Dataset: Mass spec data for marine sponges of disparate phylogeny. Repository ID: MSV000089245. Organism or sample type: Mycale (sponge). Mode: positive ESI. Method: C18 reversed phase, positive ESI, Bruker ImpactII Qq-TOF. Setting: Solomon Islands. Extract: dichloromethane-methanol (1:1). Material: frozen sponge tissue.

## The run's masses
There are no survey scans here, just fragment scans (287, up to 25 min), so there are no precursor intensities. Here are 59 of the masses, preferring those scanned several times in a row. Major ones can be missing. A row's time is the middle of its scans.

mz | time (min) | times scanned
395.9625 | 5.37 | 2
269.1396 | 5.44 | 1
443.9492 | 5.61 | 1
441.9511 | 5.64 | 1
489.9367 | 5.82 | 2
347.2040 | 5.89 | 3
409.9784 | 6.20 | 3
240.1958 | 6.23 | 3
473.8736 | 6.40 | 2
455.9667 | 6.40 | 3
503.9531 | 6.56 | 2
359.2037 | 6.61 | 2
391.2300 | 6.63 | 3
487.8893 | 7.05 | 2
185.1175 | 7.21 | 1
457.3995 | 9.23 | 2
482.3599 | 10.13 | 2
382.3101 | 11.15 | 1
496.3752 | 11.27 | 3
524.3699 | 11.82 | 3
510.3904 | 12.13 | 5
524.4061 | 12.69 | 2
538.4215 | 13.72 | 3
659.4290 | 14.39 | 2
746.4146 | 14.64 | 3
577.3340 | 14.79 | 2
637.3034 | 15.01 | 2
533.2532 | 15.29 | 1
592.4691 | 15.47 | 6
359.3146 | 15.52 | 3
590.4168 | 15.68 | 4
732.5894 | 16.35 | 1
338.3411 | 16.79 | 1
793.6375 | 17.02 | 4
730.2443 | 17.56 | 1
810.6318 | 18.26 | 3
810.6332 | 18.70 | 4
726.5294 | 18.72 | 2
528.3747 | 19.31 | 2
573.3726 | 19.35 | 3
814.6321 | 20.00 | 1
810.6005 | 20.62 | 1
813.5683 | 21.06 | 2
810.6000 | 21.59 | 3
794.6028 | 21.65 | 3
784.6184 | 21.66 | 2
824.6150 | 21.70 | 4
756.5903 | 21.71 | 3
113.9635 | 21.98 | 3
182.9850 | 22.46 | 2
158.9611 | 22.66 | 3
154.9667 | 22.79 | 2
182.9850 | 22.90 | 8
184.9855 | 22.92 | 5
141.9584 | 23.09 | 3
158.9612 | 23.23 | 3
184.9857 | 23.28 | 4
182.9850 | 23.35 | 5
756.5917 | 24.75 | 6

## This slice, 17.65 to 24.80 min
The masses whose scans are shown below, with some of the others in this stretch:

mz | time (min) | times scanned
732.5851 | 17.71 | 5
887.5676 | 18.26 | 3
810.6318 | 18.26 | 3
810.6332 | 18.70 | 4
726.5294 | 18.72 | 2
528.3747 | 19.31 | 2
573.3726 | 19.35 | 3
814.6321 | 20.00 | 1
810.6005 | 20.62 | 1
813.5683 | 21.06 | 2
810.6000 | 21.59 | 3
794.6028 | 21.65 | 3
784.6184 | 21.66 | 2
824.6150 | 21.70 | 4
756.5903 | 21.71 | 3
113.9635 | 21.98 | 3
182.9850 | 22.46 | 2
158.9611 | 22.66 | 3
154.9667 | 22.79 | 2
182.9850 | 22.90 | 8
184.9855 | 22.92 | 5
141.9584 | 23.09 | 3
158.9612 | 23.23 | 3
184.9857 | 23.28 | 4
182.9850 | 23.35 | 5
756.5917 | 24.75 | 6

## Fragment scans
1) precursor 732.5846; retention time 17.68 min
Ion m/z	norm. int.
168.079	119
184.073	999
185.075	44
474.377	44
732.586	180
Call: Tentatively the lipid PC O-33:1 (C41H82NO7P, [M+H]+). Estimated probability 0.61.
Peak formulas, by exact mass:
  168.079 C5H15NO3P+
  732.586 C41H83NO7P+ (precursor)

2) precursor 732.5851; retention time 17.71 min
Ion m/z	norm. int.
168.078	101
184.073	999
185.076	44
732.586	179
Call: Tentatively the lipid PC O-33:1 (C41H82NO7P, [M+H]+). Estimated probability 0.61.
Peak formulas, by exact mass:
  168.078 C5H15NO3P+
  732.586 C41H83NO7P+ (precursor)

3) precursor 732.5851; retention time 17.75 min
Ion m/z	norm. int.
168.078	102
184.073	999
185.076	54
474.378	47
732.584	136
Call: Tentatively the lipid PC O-33:1 (C41H82NO7P, [M+H]+). Estimated probability 0.61.
Peak formulas, by exact mass:
  168.078 C5H15NO3P+
  732.584 C41H83NO7P+ (precursor)

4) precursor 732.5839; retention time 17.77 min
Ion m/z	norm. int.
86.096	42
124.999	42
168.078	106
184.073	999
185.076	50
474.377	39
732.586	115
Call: Ion C41H83NO7P+, likely [M+H]+ of C41H82NO7P; structure open. Estimated probability 0.98. Class: Glycerophospholipids.
Peak formulas, by exact mass:
  86.096 C5H12N+
  124.999 C2H6O4P+
  168.078 C5H15NO3P+
  732.586 C41H83NO7P+ (precursor)

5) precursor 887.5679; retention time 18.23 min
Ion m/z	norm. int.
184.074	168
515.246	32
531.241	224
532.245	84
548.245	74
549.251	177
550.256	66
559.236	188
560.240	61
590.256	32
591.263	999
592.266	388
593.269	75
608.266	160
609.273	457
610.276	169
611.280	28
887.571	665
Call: Best ion formula, uncertain: C55H75N4O6+. The call may need more than this one scan. Estimated probability 0.51.
Structure candidates for C55H74N4O6 [M+H]+, most likely first:
  8% Bacteriochlorophyll B, CC=C1c2cc3[nH]c4c(c3C)C(=O)C(C(=O)OC)c4c3nc(cc4[nH]c(cc(n2)C1C)c(C(C)=O)c4C)C(C)C3CCC(=O)OCC=C(C)CCCC(C)CCCC(C)CCCC(C)C
  3% C=Cc1c2[nH]c(c1C)C=C1NC(=C3c4[nH]c(c(C)c4C(=O)C3C(=O)OC)C=c3[nH]c(c(C=O)c3CC)=C2)C(CCC(=O)OCC=C(C)CCCC(C)CCCC(C)CCCC(C)C)C1C
  89% other
Peak formulas, by exact mass:
  531.241 C33H31N4O3+
  548.245 C35H34NO5+
  549.251 C33H33N4O4+
  559.236 C34H31N4O4+
  591.263 C35H35N4O5+
  609.273 C35H37N4O6+
  887.571 C55H75N4O6+ (precursor)

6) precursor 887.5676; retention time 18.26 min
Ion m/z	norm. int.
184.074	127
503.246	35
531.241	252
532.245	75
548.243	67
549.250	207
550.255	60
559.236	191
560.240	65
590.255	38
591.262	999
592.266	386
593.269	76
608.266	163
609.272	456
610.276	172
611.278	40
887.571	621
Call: Best ion formula, uncertain: C55H75N4O6+. The call may need more than this one scan. Estimated probability 0.55.
Structure candidates for C55H74N4O6 [M+H]+, most likely first:
  8% Bacteriochlorophyll B, CC=C1c2cc3[nH]c4c(c3C)C(=O)C(C(=O)OC)c4c3nc(cc4[nH]c(cc(n2)C1C)c(C(C)=O)c4C)C(C)C3CCC(=O)OCC=C(C)CCCC(C)CCCC(C)CCCC(C)C
  3% C=Cc1c2[nH]c(c1C)C=C1NC(=C3c4[nH]c(c(C)c4C(=O)C3C(=O)OC)C=c3[nH]c(c(C=O)c3CC)=C2)C(CCC(=O)OCC=C(C)CCCC(C)CCCC(C)CCCC(C)C)C1C
  89% other
Peak formulas, by exact mass:
  531.241 C33H31N4O3+
  548.243 C35H34NO5+
  549.250 C33H33N4O4+
  559.236 C34H31N4O4+
  591.262 C35H35N4O5+
  609.272 C35H37N4O6+
  887.571 C55H75N4O6+ (precursor)

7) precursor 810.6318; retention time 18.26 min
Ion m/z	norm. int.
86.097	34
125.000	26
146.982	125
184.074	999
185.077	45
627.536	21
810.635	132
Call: Composition C47H89NO7P+; not identified further. Estimated probability 0.98. Class: Glycerophospholipids.

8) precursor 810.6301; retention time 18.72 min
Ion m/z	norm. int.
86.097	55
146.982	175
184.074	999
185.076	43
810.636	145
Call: Best ion formula, uncertain: C47H89NO7P+. Estimated probability 0.85. Class: Glycerophospholipids. A better scan would help confirm this.
Peak formulas, by exact mass:
  86.097 C5H12N+
  810.636 C47H89NO7P+ (precursor)

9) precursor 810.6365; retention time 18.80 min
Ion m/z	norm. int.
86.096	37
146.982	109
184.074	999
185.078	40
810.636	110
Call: Composition C47H89NO7P+; not identified further. Estimated probability 0.98. Class: Glycerophospholipids.

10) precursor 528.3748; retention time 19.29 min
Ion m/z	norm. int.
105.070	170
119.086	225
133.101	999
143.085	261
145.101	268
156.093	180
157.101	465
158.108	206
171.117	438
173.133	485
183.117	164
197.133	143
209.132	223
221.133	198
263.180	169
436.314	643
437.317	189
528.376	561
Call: Low-mass fragments fit 173.133 C13H17+, 171.117 C13H15+, 157.101 C12H13+, 145.101 C11H13+, 143.085 C11H11+, 133.101 C10H13+, 119.086 C9H11+, 105.070 C8H9+.

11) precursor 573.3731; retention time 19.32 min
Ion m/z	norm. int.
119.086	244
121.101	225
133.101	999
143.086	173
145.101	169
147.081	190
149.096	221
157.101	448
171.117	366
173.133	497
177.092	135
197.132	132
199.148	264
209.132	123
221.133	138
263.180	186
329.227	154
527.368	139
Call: Best ion formula, uncertain: C41H49O2+. Estimated probability 0.56.
Peak formulas, by exact mass:
  119.086 C9H11+
  121.101 C9H13+
  133.101 C10H13+
  143.086 C11H11+
  145.101 C11H13+
  147.081 C10H11O+
  149.096 C10H13O+
  157.101 C12H13+
  171.117 C13H15+
  173.133 C13H17+
  177.092 C11H13O2+
  197.132 C15H17+
  199.148 C15H19+
  209.132 C16H17+
  221.133 C17H17+
  263.180 C20H23+
  329.227 C25H29+
  527.368 C40H47+ (CH2O2 lost)

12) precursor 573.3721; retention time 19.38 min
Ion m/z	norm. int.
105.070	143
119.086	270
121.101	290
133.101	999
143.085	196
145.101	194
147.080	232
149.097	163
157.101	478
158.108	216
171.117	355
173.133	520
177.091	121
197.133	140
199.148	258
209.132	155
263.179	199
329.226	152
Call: Best ion formula, uncertain: C41H49O2+. Estimated probability 0.56.
Peak formulas, by exact mass:
  105.070 C8H9+
  119.086 C9H11+
  121.101 C9H13+
  133.101 C10H13+
  143.085 C11H11+
  145.101 C11H13+
  147.080 C10H11O+
  149.097 C10H13O+
  157.101 C12H13+
  171.117 C13H15+
  173.133 C13H17+
  177.091 C11H13O2+
  197.133 C15H17+
  199.148 C15H19+
  209.132 C16H17+
  263.179 C20H23+
  329.226 C25H29+

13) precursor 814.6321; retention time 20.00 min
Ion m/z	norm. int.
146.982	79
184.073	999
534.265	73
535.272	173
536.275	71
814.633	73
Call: Ion C46H89NO8P+, likely [M+H]+ of C46H88NO8P; structure open. Estimated probability 0.93. Class: Glycerophospholipids.

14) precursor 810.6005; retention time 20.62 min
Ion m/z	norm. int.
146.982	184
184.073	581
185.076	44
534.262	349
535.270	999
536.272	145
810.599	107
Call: Best ion formula, uncertain: C46H85NO8P+. Much of the strong signal is not assigned to this ion.

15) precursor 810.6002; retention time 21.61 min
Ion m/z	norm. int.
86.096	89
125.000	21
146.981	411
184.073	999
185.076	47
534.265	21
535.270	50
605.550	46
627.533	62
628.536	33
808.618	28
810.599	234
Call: Composition C44H86NNaO8P+; not identified further. A better scan would help confirm this. Estimated probability 0.93.
Peak formulas, by exact mass:
  86.096 C5H12N+
  146.981 C2H5NaO4P+
  810.599 C44H86NNaO8P+ (precursor)

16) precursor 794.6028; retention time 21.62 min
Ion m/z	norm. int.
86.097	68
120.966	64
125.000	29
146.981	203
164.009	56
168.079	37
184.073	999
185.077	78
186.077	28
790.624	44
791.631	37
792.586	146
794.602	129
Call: Best ion formula, uncertain: C46H85NO7P+. Estimated probability 0.63. Class: Glycerophospholipids.
Peak formulas, by exact mass:
  86.097 C5H12N+
  794.602 C46H85NO7P+ (precursor)

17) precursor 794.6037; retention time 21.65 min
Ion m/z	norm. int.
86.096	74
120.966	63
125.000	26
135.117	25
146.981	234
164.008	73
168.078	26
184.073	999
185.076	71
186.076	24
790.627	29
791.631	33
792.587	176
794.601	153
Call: Best ion formula, uncertain: C46H85NO7P+. Estimated probability 0.63. Class: Glycerophospholipids.
Peak formulas, by exact mass:
  86.096 C5H12N+
  794.601 C46H85NO7P+ (precursor)

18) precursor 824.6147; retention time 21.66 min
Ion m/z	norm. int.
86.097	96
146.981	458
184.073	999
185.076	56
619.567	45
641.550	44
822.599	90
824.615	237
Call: Ion C47H87NO8P+, likely [M+H]+ of C47H86NO8P; structure open. Estimated probability 0.92. Class: Glycerophospholipids. A better scan would help confirm this.
Peak formulas, by exact mass:
  86.097 C5H12N+
  619.567 C40H75O4+
  641.550 C42H73O4+
  824.615 C47H87NO8P+ (precursor)

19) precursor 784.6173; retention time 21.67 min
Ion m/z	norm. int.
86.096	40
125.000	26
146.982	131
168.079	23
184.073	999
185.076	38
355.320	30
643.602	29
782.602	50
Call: Ion C45H87NO7P+, likely [M+H]+ of C45H86NO7P; structure open. Estimated probability 0.91. Class: Glycerophospholipids.
Peak formulas, by exact mass:
  86.096 C5H12N+

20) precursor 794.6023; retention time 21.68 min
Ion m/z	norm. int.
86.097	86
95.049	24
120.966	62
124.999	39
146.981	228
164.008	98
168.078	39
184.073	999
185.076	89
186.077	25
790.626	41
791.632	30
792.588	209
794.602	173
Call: Best ion formula, uncertain: C46H85NO7P+. Estimated probability 0.63. Class: Glycerophospholipids.
Peak formulas, by exact mass:
  86.097 C5H12N+
  794.602 C46H85NO7P+ (precursor)

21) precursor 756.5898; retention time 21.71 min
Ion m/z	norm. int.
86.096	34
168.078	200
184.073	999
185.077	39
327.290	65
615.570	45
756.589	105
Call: Composition C43H83NO7P+; not identified further. Estimated probability 0.99. Class: Glycerophospholipids.
Peak formulas, by exact mass:
  168.078 C5H15NO3P+
  327.290 C20H39O3+
  615.570 C41H75O3+
  756.589 C43H83NO7P+ (precursor)

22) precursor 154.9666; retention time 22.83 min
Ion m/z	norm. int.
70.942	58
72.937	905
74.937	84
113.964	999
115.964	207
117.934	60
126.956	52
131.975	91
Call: Likely inorganic or metal-containing ion. Estimated probability 0.80.

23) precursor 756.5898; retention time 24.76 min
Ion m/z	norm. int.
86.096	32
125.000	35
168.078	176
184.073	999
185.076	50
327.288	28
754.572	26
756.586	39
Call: Composition C43H83NO7P+; not identified further. Estimated probability 0.99. Class: Glycerophospholipids.
Peak formulas, by exact mass:
  168.078 C5H15NO3P+
  756.586 C43H83NO7P+ (precursor)

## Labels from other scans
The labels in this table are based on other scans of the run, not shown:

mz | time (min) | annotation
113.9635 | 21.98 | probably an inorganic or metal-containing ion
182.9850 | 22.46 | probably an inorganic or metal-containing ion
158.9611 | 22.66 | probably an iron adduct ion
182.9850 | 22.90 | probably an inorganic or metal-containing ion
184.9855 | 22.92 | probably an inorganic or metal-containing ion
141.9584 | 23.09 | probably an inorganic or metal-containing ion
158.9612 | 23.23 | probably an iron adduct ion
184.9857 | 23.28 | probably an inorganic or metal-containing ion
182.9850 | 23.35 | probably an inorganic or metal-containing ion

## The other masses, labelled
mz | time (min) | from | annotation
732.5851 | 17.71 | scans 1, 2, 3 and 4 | tentatively PC O-33:1, C41H82NO7P [M+H]+
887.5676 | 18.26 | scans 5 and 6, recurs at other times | tentatively C55H75N4O6+ (perhaps background, or a peak's tail)
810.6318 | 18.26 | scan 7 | C47H89NO7P+
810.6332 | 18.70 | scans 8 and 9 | tentatively C47H89NO7P+
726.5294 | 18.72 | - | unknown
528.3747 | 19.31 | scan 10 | unknown
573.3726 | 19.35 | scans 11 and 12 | tentatively C41H49O2+
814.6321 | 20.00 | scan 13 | probably C46H88NO8P [M+H]+
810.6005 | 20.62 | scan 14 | tentatively C46H85NO8P+ (the spectrum may be mixed)
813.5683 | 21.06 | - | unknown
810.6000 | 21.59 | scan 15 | probably C44H86NNaO8P+
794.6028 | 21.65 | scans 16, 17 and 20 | tentatively C46H85NO7P+
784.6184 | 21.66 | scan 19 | probably C45H86NO7P [M+H]+
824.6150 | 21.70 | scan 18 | probably C47H86NO8P [M+H]+
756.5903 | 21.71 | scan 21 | C43H83NO7P+
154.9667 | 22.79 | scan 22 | probably an inorganic or metal-containing ion
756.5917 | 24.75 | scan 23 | C43H83NO7P+